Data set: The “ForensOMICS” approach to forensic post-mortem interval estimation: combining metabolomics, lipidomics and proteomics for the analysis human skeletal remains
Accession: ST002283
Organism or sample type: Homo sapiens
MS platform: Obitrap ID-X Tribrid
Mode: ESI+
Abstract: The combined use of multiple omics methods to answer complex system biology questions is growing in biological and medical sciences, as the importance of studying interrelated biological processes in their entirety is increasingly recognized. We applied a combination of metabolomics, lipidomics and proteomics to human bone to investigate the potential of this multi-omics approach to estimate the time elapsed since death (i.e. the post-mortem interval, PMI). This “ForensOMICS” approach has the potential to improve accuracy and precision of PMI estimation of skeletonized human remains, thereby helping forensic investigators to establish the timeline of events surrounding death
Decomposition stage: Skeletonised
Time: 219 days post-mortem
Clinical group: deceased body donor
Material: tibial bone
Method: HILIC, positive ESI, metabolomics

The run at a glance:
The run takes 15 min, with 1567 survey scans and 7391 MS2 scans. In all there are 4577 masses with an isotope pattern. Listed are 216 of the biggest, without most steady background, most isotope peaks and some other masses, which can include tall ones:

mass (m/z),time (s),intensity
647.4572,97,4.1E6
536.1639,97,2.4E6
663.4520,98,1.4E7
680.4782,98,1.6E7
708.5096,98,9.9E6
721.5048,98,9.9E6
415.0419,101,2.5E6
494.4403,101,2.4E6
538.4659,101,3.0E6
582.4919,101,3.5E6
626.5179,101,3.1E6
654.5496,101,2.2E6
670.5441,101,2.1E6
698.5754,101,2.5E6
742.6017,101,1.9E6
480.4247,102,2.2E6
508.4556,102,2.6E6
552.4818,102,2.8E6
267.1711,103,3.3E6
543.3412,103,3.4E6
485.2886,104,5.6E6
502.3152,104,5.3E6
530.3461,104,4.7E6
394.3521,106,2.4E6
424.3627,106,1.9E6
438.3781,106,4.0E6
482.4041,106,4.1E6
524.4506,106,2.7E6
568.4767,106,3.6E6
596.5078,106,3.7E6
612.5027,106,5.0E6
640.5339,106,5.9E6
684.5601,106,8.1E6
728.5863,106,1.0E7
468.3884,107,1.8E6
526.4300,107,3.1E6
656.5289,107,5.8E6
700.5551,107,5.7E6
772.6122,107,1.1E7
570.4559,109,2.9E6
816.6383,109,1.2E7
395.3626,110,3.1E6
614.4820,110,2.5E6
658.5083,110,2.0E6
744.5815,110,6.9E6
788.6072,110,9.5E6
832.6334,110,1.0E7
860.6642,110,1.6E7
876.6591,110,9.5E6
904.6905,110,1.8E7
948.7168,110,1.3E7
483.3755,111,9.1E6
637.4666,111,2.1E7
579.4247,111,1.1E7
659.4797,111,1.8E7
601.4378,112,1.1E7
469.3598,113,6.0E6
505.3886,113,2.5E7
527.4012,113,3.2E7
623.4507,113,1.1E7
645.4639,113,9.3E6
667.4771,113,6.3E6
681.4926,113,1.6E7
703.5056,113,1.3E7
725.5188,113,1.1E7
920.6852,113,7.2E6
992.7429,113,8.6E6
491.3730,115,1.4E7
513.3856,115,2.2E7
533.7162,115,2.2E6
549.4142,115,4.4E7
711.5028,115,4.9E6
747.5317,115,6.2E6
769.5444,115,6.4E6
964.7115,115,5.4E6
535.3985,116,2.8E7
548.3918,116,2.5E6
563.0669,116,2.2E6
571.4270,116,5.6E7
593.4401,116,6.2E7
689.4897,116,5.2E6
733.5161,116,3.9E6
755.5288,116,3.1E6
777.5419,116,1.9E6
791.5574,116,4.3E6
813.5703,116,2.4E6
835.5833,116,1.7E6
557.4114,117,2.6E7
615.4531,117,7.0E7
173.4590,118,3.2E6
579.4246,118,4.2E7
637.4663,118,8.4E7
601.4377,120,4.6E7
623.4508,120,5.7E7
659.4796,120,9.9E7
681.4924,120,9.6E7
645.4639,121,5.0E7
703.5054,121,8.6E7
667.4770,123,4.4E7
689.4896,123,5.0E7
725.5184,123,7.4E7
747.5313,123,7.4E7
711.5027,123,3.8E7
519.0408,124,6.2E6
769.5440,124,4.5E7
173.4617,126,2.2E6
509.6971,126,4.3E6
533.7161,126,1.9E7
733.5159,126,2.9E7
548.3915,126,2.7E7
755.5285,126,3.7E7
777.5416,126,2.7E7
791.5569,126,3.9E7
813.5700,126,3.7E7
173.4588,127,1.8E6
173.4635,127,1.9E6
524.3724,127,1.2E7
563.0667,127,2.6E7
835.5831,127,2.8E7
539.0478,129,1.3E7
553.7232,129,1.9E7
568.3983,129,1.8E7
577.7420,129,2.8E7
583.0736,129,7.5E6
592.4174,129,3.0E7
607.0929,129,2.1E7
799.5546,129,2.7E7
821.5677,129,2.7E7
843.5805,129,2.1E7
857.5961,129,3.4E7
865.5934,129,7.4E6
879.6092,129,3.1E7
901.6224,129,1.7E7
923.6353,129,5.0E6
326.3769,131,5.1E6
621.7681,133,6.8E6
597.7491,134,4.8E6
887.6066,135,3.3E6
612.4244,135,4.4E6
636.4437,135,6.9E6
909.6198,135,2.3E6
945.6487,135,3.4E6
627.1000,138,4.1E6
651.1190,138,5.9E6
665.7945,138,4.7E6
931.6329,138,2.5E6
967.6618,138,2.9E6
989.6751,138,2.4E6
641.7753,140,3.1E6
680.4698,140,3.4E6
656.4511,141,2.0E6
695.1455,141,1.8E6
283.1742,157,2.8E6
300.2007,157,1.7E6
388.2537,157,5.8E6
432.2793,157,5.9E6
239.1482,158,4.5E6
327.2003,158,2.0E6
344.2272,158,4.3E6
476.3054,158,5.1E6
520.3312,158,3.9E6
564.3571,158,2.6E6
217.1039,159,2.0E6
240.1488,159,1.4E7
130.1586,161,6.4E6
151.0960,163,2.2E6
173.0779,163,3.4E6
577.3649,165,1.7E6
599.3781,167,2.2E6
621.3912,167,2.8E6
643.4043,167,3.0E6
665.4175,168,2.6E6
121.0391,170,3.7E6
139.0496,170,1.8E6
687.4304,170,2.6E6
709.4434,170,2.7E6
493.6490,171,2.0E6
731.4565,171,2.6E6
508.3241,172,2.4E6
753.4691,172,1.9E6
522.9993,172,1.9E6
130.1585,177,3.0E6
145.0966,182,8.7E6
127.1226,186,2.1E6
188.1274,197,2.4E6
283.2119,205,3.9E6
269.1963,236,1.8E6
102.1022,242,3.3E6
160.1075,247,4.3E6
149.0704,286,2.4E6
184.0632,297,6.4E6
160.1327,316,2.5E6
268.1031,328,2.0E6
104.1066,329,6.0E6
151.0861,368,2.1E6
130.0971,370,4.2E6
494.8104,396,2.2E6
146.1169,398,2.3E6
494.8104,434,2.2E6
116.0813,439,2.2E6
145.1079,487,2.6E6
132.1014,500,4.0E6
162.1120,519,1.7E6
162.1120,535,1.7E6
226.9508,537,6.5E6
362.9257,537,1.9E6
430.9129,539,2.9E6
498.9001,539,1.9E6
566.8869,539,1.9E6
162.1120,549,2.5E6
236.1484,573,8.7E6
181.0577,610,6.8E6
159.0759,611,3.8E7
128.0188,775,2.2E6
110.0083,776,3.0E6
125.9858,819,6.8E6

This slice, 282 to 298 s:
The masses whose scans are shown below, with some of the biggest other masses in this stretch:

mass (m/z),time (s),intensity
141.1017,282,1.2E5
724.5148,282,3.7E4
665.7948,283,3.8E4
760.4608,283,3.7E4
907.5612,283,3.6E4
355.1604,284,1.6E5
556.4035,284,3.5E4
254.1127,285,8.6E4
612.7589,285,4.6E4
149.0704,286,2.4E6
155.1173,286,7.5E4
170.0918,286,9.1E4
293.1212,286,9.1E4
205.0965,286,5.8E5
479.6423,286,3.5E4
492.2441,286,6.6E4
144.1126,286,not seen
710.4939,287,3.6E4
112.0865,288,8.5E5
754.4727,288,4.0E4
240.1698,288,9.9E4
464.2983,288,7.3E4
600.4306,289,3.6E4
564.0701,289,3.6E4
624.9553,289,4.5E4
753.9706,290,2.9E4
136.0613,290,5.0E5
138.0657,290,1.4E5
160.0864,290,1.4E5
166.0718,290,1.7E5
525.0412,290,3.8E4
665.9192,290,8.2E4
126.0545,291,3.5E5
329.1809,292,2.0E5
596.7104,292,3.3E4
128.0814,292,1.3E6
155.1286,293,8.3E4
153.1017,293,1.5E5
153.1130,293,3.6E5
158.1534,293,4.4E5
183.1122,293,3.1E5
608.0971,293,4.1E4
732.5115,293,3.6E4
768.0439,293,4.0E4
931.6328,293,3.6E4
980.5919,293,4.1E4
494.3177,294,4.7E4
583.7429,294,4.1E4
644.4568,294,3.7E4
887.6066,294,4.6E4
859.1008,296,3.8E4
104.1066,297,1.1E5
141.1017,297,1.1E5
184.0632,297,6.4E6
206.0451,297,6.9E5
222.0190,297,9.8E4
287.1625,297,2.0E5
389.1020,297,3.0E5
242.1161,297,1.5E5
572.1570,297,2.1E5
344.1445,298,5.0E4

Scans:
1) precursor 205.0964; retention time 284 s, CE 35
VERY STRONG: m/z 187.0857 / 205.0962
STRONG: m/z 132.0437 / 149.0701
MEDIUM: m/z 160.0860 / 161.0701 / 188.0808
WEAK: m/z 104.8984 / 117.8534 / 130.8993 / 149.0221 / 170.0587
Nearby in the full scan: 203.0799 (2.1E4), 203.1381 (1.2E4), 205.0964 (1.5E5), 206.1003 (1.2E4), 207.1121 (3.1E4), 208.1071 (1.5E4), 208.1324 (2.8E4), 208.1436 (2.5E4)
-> Composition C11H13N2O2+; not identified further. Estimated probability 1.00.
Annotated peaks: 132.0437 C8H6NO+ loss of C3H7NO; 149.0701 C8H9N2O+ loss of C3H4O; 161.0701 C9H9N2O+ loss of C2H4O; 170.0587 C11H8NO+ loss of H2O + NH3; 187.0857 C11H11N2O+ loss of H2O; 205.0962 C11H13N2O2+ (precursor)

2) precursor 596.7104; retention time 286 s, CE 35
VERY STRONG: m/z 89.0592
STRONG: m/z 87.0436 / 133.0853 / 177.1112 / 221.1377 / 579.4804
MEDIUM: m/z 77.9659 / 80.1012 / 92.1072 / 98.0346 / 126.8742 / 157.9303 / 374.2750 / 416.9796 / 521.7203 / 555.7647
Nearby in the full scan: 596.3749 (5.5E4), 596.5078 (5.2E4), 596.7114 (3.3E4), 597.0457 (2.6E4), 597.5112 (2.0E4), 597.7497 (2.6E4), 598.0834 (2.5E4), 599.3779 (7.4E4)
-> No annotation. The spectrum may be mixed.

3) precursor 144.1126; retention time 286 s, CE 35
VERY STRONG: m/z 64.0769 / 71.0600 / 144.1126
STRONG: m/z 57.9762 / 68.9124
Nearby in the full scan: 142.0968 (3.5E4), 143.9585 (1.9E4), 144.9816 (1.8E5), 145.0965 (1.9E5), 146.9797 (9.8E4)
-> Tentative composition C6H14N3O+.

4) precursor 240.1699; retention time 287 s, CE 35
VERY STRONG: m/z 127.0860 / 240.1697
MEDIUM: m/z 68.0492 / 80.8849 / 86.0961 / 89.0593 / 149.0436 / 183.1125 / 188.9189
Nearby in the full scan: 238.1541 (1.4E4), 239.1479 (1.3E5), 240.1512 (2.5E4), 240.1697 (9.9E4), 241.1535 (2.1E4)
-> Composition C12H22N3O2+; not identified further. Estimated probability 0.99.
Annotated peaks: 68.0492 C4H6N+ loss of C8H16N2O2; 86.0961 C5H12N+ loss of C7H10N2O2; 127.0860 C6H11N2O+ loss of C6H11NO; 183.1125 C9H15N2O2+ loss of C3H7N; 240.1697 C12H22N3O2+ (precursor)

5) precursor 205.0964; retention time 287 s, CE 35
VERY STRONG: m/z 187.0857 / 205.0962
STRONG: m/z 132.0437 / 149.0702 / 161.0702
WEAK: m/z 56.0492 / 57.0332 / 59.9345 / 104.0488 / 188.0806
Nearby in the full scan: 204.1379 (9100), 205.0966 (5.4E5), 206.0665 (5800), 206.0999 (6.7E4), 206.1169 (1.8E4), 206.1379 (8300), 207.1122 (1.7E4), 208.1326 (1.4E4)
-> Composition C11H13N2O2+; not identified further. Estimated probability 1.00.
Annotated peaks: 56.0492 C3H6N+ loss of C8H7NO2; 132.0437 C8H6NO+ loss of C3H7NO; 149.0702 C8H9N2O+ loss of C3H4O; 161.0702 C9H9N2O+ loss of C2H4O; 187.0857 C11H11N2O+ loss of H2O; 205.0962 C11H13N2O2+ (precursor)

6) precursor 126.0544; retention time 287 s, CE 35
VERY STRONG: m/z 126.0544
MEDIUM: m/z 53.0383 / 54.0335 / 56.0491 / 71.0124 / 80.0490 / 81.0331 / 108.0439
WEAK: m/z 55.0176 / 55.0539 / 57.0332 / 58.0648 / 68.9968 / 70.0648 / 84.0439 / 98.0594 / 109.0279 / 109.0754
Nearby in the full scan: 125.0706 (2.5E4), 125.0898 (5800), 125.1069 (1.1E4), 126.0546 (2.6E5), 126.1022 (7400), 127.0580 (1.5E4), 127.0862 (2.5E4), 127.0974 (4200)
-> C6H8NO2+; most likely C6H7NO2 as [M+H]+. No structure assigned. Estimated probability 0.99.
Possible structures for C6H7NO2 [M+H]+ (probability): 2-methyl-4H-1,4-oxazepin-5-one, CC1=CNC(=O)C=CO1: 0.06; Cc1occc(=O)c1N (in silico): 0.04; Cc1c(N)occc1=O (in silico): 0.03; none of these: 0.87
Annotated peaks: 53.0383 C4H5+ loss of C2H3NO2; 54.0335 C3H4N+ loss of C3H4O2; 55.0176 C3H3O+ loss of C3H5NO; 55.0539 C4H7+ loss of C2HNO2; 56.0491 C3H6N+ loss of C3H2O2; 57.0332 C3H5O+ loss of C3H3NO; 68.9968 C3HO2+ loss of C3H7N; 70.0648 C4H8N+ loss of C2O2; 71.0124 C3H3O2+ loss of C3H5N; 80.0490 C5H6N+ loss of CH2O2; 81.0331 C5H5O+ loss of CH3NO; 84.0439 C4H6NO+ loss of C2H2O; 98.0594 C5H8NO+ loss of CO; 108.0439 C6H6NO+ loss of H2O; 109.0279 C6H5O2+ loss of NH3; 126.0544 C6H8NO2+ (precursor)

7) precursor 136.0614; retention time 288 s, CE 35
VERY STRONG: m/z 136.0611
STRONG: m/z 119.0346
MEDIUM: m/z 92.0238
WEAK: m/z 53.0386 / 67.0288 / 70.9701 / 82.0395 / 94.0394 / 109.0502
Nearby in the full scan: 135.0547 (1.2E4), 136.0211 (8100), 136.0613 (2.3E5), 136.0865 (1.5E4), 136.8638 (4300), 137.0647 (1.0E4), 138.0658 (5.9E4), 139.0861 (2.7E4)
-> Level 2: Adenine | C5H5N5 | [M+H]+ | Nc1ncnc2[nH]cnc12.
Annotated peaks: 67.0288 C3H3N2+ loss of C2H3N3; 82.0395 C3H4N3+ loss of C2H2N2; 92.0238 C4H2N3+ loss of CH4N2; 94.0394 C4H4N3+ loss of CH2N2; 109.0502 C4H5N4+ loss of HCN; 119.0346 C5H3N4+ loss of NH3; 136.0611 C5H6N5+ (precursor)

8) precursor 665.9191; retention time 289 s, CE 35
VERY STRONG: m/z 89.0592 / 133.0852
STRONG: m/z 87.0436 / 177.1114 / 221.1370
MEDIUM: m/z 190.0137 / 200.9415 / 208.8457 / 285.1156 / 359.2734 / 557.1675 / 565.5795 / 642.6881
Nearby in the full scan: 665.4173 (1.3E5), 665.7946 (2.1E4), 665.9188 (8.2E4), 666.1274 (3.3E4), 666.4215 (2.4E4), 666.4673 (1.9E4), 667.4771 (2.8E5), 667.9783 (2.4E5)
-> Unknown. The spectrum may be mixed.

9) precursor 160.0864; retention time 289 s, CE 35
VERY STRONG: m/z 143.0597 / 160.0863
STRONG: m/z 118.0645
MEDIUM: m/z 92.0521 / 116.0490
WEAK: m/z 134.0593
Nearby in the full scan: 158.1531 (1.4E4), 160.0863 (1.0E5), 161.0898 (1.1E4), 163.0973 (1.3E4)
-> C9H10N3+; most likely C9H9N3 as [M+H]+. No structure assigned. Estimated probability 0.98.
Possible structures for C9H9N3 [M+H]+ (probability): 1H-indole-3-carboximidamide, N=C(N)c1c[nH]c2ccccc12: 0.27; none of these: 0.73
Annotated peaks: 116.0490 C8H6N+ loss of CH4N2; 118.0645 C8H8N+ loss of CH2N2; 143.0597 C9H7N2+ loss of NH3; 160.0863 C9H10N3+ (precursor)

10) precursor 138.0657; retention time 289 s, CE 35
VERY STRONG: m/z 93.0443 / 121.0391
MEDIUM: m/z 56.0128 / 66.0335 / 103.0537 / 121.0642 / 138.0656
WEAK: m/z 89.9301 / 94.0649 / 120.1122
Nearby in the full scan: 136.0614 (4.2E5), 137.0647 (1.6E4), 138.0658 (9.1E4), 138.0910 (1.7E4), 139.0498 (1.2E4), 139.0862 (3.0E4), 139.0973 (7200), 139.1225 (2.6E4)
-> Composition C6H8N3O+; not identified further. Estimated probability 1.00.
Annotated peaks: 56.0128 C2H2NO+ loss of C4H6N2; 66.0335 C4H4N+ loss of C2H4N2O; 93.0443 C5H5N2+ loss of CH3NO; 121.0391 C6H5N2O+ loss of NH3; 138.0656 C6H8N3O+ (precursor)

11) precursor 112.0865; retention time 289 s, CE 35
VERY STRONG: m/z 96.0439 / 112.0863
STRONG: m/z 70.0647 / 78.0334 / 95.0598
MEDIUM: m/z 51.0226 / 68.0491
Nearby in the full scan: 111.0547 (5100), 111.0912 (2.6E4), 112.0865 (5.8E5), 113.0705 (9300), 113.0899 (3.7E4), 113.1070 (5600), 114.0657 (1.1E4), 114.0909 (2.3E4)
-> C5H10N3+; most likely C5H9N3 as [M+H]+. No structure assigned.

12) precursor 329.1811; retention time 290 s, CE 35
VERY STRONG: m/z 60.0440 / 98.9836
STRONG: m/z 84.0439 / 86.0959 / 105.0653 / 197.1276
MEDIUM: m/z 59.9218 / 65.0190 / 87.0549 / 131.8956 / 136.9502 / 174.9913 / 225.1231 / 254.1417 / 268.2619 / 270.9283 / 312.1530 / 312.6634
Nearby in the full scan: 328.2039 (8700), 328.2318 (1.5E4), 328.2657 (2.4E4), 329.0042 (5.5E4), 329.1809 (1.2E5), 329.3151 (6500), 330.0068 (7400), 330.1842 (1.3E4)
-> C14H25N4O5+; most likely C14H24N4O5 as [M+H]+. No structure assigned. Estimated probability 0.93.
Possible structures for C14H24N4O5 [M+H]+ (probability): CC(C)CC(NC(=O)C1CCC(=O)N1)C(=O)NC(CO)C(N)=O (in silico): 0.15; none of these: 0.85
Annotated peaks: 60.0440 C2H6NO+; 84.0439 C4H6NO+; 86.0959 C5H12N+; 87.0549 C3H7N2O+; 105.0653 C3H9N2O2+; 197.1276 C10H17N2O2+ loss of C4H8N2O3; 225.1231 C11H17N2O3+ loss of C3H8N2O2; 312.1530 C14H22N3O5+ loss of NH3

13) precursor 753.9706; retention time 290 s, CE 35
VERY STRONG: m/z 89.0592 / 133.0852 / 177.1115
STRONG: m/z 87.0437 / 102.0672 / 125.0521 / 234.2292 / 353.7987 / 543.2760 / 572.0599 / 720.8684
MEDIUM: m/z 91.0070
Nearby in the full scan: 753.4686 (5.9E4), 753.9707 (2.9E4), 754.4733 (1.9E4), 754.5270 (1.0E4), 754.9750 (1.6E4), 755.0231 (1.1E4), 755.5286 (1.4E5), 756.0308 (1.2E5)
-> No confident match or formula. The spectrum may be mixed.

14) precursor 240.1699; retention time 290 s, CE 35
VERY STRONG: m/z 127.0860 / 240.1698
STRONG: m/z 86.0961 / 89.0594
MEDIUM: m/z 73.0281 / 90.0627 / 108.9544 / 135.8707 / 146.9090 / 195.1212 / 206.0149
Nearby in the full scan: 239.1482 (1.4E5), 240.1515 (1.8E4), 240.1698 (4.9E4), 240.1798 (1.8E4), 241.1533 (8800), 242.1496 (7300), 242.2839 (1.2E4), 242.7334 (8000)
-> Tentative composition C12H22N3O2+. Estimated probability 0.68.
Annotated peaks: 73.0281 C3H5O2+ loss of C9H17N3; 86.0961 C5H12N+ loss of C7H10N2O2; 127.0860 C6H11N2O+ loss of C6H11NO; 240.1698 C12H22N3O2+ (precursor)

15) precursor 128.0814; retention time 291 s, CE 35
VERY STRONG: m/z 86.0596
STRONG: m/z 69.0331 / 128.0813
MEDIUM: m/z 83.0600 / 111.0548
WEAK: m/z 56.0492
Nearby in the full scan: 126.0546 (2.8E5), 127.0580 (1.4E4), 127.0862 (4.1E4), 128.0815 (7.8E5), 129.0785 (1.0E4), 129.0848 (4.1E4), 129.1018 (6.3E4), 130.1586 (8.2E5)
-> Composition C5H10N3O+; not identified further. Estimated probability 1.00.
Possible structures (probability): 4-guanidinobutanoic acid, NC(N)=NCCCC(=O)O as [M+H-H2O]+: 0.07; NC1=NCCCC(=O)N1 as [M+H]+ (in silico): 0.04; none of these: 0.89
Annotated peaks: 69.0331 C4H5O+ loss of CH5N3; 83.0600 C4H7N2+ loss of CH3NO; 86.0596 C4H8NO+ loss of CH2N2; 111.0548 C5H7N2O+ loss of NH3; 128.0813 C5H10N3O+ (precursor)

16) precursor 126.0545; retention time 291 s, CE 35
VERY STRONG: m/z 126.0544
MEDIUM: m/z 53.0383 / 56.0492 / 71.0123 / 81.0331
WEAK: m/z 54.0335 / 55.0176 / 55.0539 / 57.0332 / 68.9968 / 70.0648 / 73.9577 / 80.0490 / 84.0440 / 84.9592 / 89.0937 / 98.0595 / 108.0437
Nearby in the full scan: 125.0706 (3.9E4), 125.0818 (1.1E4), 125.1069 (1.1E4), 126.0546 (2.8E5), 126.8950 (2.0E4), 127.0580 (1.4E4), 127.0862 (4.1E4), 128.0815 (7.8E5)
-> C6H8NO2+; most likely C6H7NO2 as [M+H]+. No structure assigned. Estimated probability 0.96.
Possible structures for C6H7NO2 [M+H]+ (probability): 2-methyl-4H-1,4-oxazepin-5-one, CC1=CNC(=O)C=CO1: 0.06; Cc1occc(=O)c1N (in silico): 0.04; Cc1c(N)occc1=O (in silico): 0.03; none of these: 0.87
Annotated peaks: 53.0383 C4H5+ loss of C2H3NO2; 54.0335 C3H4N+ loss of C3H4O2; 55.0176 C3H3O+ loss of C3H5NO; 55.0539 C4H7+ loss of C2HNO2; 56.0492 C3H6N+ loss of C3H2O2; 57.0332 C3H5O+ loss of C3H3NO; 68.9968 C3HO2+ loss of C3H7N; 70.0648 C4H8N+ loss of C2O2; 71.0123 C3H3O2+ loss of C3H5N; 80.0490 C5H6N+ loss of CH2O2; 81.0331 C5H5O+ loss of CH3NO; 84.0440 C4H6NO+ loss of C2H2O; 98.0595 C5H8NO+ loss of CO; 108.0437 C6H6NO+ loss of H2O; 126.0544 C6H8NO2+ (precursor)

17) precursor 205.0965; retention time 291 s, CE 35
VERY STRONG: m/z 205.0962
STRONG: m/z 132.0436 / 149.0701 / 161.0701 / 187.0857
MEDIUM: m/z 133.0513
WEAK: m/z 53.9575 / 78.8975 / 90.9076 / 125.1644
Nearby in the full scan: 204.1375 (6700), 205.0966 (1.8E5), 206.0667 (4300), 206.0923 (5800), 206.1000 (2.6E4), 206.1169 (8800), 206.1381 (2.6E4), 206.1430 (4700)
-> Composition C11H13N2O2+; not identified further. Estimated probability 1.00.
Annotated peaks: 132.0436 C8H6NO+ loss of C3H7NO; 133.0513 C8H7NO+•; 149.0701 C8H9N2O+ loss of C3H4O; 161.0701 C9H9N2O+ loss of C2H4O; 187.0857 C11H11N2O+ loss of H2O; 205.0962 C11H13N2O2+ (precursor)

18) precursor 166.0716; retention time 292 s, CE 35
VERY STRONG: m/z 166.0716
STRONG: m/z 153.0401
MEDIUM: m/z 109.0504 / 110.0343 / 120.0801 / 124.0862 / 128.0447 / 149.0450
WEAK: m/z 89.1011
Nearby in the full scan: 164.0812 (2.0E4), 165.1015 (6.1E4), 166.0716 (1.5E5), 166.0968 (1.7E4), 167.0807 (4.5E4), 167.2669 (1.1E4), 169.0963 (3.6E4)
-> C6H8N5O+; most likely C6H7N5O as [M+H]+. No structure assigned.

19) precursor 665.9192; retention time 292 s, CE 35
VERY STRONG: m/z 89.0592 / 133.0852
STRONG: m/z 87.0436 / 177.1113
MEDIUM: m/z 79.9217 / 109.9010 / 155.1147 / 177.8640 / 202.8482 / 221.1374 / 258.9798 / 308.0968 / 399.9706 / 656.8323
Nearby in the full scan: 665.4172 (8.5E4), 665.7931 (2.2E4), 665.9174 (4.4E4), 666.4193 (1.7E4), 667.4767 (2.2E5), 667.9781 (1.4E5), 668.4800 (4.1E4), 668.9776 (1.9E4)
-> Not annotated. The spectrum may be mixed.

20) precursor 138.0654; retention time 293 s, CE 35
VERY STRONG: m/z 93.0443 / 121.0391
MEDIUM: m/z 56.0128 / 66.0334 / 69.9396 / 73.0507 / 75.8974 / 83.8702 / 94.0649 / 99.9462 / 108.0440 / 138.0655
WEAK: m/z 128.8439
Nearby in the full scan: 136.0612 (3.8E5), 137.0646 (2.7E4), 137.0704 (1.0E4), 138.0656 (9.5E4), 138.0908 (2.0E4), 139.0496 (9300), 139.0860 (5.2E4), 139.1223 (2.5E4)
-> Composition C6H8N3O+; not identified further. Estimated probability 1.00.
Annotated peaks: 56.0128 C2H2NO+ loss of C4H6N2; 66.0334 C4H4N+ loss of C2H4N2O; 93.0443 C5H5N2+ loss of CH3NO; 121.0391 C6H5N2O+ loss of NH3; 138.0655 C6H8N3O+ (precursor)

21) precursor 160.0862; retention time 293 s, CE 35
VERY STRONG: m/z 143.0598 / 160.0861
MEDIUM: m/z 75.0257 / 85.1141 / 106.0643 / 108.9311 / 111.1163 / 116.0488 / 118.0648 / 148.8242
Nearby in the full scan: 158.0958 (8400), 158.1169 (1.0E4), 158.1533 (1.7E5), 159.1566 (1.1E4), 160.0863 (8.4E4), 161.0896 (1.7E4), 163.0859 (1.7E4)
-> C9H10N3+; most likely C9H9N3 as [M+H]+. No structure assigned. Estimated probability 0.95.
Possible structures for C9H9N3 [M+H]+ (probability): 1H-indole-3-carboximidamide, N=C(N)c1c[nH]c2ccccc12: 0.27; none of these: 0.73
Annotated peaks: 106.0643 C7H8N+ loss of C2H2N2; 116.0488 C8H6N+ loss of CH4N2; 118.0648 C8H8N+ loss of CH2N2; 143.0598 C9H7N2+ loss of NH3; 160.0861 C9H10N3+ (precursor)

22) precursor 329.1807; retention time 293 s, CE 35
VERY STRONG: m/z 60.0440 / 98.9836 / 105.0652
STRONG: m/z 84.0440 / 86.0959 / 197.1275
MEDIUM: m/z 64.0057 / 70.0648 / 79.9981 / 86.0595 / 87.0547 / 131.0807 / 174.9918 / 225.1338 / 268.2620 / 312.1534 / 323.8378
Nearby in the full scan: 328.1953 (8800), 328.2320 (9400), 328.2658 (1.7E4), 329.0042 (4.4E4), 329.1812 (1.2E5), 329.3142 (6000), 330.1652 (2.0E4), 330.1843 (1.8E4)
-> C14H25N4O5+; most likely C14H24N4O5 as [M+H]+. No structure assigned. Estimated probability 0.93.
Possible structures for C14H24N4O5 [M+H]+ (probability): CC(C)CC(NC(=O)C1CCC(=O)N1)C(=O)NC(CO)C(N)=O (in silico): 0.15; none of these: 0.85
Annotated peaks: 60.0440 C2H6NO+; 70.0648 C4H8N+; 84.0440 C4H6NO+; 86.0595 C4H8NO+; 86.0959 C5H12N+; 87.0547 C3H7N2O+; 105.0652 C3H9N2O2+; 131.0807 C5H11N2O2+ loss of C9H14N2O3; 197.1275 C10H17N2O2+ loss of C4H8N2O3; 225.1338 C10H17N4O2+ loss of C4H8O3; 312.1534 C14H22N3O5+ loss of NH3

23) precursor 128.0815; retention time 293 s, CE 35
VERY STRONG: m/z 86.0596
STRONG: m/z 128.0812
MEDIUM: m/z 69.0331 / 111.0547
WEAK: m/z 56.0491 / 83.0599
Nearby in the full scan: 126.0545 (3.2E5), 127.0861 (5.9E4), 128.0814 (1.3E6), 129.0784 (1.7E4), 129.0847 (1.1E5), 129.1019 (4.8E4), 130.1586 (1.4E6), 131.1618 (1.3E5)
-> Composition C5H10N3O+; not identified further. Estimated probability 1.00.
Possible structures (probability): 4-guanidinobutanoic acid, NC(N)=NCCCC(=O)O as [M+H-H2O]+: 0.07; NC1=NCCCC(=O)N1 as [M+H]+ (in silico): 0.04; none of these: 0.89
Annotated peaks: 69.0331 C4H5O+ loss of CH5N3; 86.0596 C4H8NO+ loss of CH2N2; 111.0547 C5H7N2O+ loss of NH3; 128.0812 C5H10N3O+ (precursor)

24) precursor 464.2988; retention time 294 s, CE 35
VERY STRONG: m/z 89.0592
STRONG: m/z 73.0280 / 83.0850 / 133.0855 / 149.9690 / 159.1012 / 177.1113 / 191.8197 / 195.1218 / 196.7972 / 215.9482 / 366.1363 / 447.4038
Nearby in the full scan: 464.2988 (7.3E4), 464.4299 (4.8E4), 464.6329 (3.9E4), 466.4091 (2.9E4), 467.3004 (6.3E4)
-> No confident match or formula. The spectrum may be mixed.

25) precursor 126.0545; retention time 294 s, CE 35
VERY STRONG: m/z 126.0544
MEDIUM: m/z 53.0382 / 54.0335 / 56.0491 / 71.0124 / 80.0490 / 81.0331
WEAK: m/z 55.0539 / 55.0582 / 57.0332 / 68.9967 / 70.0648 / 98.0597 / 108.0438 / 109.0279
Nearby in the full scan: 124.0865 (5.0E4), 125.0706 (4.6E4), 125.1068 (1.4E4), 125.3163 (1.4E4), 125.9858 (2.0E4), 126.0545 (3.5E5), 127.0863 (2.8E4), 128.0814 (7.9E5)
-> Composition C6H8NO2+; not identified further. Estimated probability 1.00.
Annotated peaks: 53.0382 C4H5+ loss of C2H3NO2; 54.0335 C3H4N+ loss of C3H4O2; 55.0539 C4H7+ loss of C2HNO2; 56.0491 C3H6N+ loss of C3H2O2; 57.0332 C3H5O+ loss of C3H3NO; 68.9967 C3HO2+ loss of C3H7N; 70.0648 C4H8N+ loss of C2O2; 71.0124 C3H3O2+ loss of C3H5N; 80.0490 C5H6N+ loss of CH2O2; 81.0331 C5H5O+ loss of CH3NO; 98.0597 C5H8NO+ loss of CO; 108.0438 C6H6NO+ loss of H2O; 109.0279 C6H5O2+ loss of NH3; 126.0544 C6H8NO2+ (precursor)

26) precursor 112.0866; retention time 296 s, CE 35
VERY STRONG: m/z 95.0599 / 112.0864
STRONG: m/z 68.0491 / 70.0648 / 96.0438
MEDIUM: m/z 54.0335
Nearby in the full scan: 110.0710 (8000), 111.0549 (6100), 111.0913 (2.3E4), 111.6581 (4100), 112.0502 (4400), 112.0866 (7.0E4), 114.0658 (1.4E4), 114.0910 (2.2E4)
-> C5H10N3+; most likely C5H9N3 as [M+H]+. No structure assigned. Estimated probability 0.72.
Possible structures for C5H9N3 [M+H]+ (probability): 2,5-dihydropyrrole-1-carboximidamide, N=C(N)N1CC=CC1: 0.29; 5-imino-3,4-dihydro-2H-pyridin-6-amine, N=C1CCCN=C1N: 0.06; none of these: 0.65
Annotated peaks: 54.0335 C3H4N+ loss of C2H6N2; 68.0491 C4H6N+ loss of CH4N2; 70.0648 C4H8N+ loss of CH2N2; 95.0599 C5H7N2+ loss of NH3; 112.0864 C5H10N3+ (precursor)

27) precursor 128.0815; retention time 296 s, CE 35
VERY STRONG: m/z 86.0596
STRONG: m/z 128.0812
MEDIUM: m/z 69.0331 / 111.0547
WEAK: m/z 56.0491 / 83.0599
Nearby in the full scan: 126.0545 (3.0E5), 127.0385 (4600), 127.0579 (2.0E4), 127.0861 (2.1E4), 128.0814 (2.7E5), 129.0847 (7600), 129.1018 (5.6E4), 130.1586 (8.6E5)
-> Composition C5H10N3O+; not identified further. Estimated probability 1.00.
Possible structures (probability): 4-guanidinobutanoic acid, NC(N)=NCCCC(=O)O as [M+H-H2O]+: 0.07; NC1=NCCCC(=O)N1 as [M+H]+ (in silico): 0.04; none of these: 0.89
Annotated peaks: 69.0331 C4H5O+ loss of CH5N3; 86.0596 C4H8NO+ loss of CH2N2; 111.0547 C5H7N2O+ loss of NH3; 128.0812 C5H10N3O+ (precursor)

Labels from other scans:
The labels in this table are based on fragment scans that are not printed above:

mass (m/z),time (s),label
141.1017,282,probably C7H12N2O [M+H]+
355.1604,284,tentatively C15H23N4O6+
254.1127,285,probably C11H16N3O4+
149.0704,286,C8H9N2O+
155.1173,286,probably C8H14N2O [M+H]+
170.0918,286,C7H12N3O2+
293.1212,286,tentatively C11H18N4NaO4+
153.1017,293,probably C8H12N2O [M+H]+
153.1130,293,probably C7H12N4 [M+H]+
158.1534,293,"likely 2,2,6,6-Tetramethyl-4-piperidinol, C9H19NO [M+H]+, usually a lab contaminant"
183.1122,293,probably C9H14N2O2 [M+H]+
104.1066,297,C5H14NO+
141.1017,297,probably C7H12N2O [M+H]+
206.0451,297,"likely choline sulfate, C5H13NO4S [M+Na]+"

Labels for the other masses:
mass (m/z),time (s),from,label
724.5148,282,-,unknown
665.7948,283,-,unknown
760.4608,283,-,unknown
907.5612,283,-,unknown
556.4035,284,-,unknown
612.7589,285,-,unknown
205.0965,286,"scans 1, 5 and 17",C11H13N2O2+
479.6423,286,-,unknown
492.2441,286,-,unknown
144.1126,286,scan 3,"tentatively C6H14N3O+ (not in the survey scan, so doubtful)"
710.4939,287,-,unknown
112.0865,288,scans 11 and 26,probably C5H9N3 [M+H]+
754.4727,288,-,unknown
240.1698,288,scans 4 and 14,C12H22N3O2+
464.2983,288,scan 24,unknown
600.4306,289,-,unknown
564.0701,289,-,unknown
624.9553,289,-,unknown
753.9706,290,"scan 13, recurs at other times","unknown (perhaps background, or a peak's tail)"
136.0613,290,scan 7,"putatively Adenine, C5H5N5 [M+H]+"
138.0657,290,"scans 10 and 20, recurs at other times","C6H8N3O+ (perhaps background, or a peak's tail)"
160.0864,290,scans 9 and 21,probably C9H9N3 [M+H]+
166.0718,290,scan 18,probably C6H7N5O [M+H]+
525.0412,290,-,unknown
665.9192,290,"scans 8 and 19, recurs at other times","unknown (perhaps background, or a peak's tail)"
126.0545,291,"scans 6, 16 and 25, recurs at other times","probably C6H7NO2 [M+H]+ (perhaps background, or a peak's tail)"
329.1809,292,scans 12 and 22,probably C14H24N4O5 [M+H]+
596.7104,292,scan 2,unknown
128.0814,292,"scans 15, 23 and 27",C5H10N3O+
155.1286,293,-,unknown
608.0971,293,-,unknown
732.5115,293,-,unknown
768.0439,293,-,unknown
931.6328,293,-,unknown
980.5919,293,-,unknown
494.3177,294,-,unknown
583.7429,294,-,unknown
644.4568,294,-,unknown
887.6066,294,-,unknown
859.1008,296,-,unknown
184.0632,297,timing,probably [M+H]+ of the molecule that gives 206.0451 (likely choline sulfate)
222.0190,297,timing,probably [M+K]+ of the molecule that gives 206.0451 (likely choline sulfate)
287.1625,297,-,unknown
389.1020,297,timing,probably [2M+Na]+ of the molecule that gives 206.0451 (likely choline sulfate)
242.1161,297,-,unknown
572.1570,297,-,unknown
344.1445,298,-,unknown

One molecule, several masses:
- At 297 s, 4 masses probably come from one molecule, likely choline sulfate (C5H13NO4S): 206.0451 [M+Na]+, 184.0632 [M+H]+, 222.0190 [M+K]+ and 389.1020 [2M+Na]+.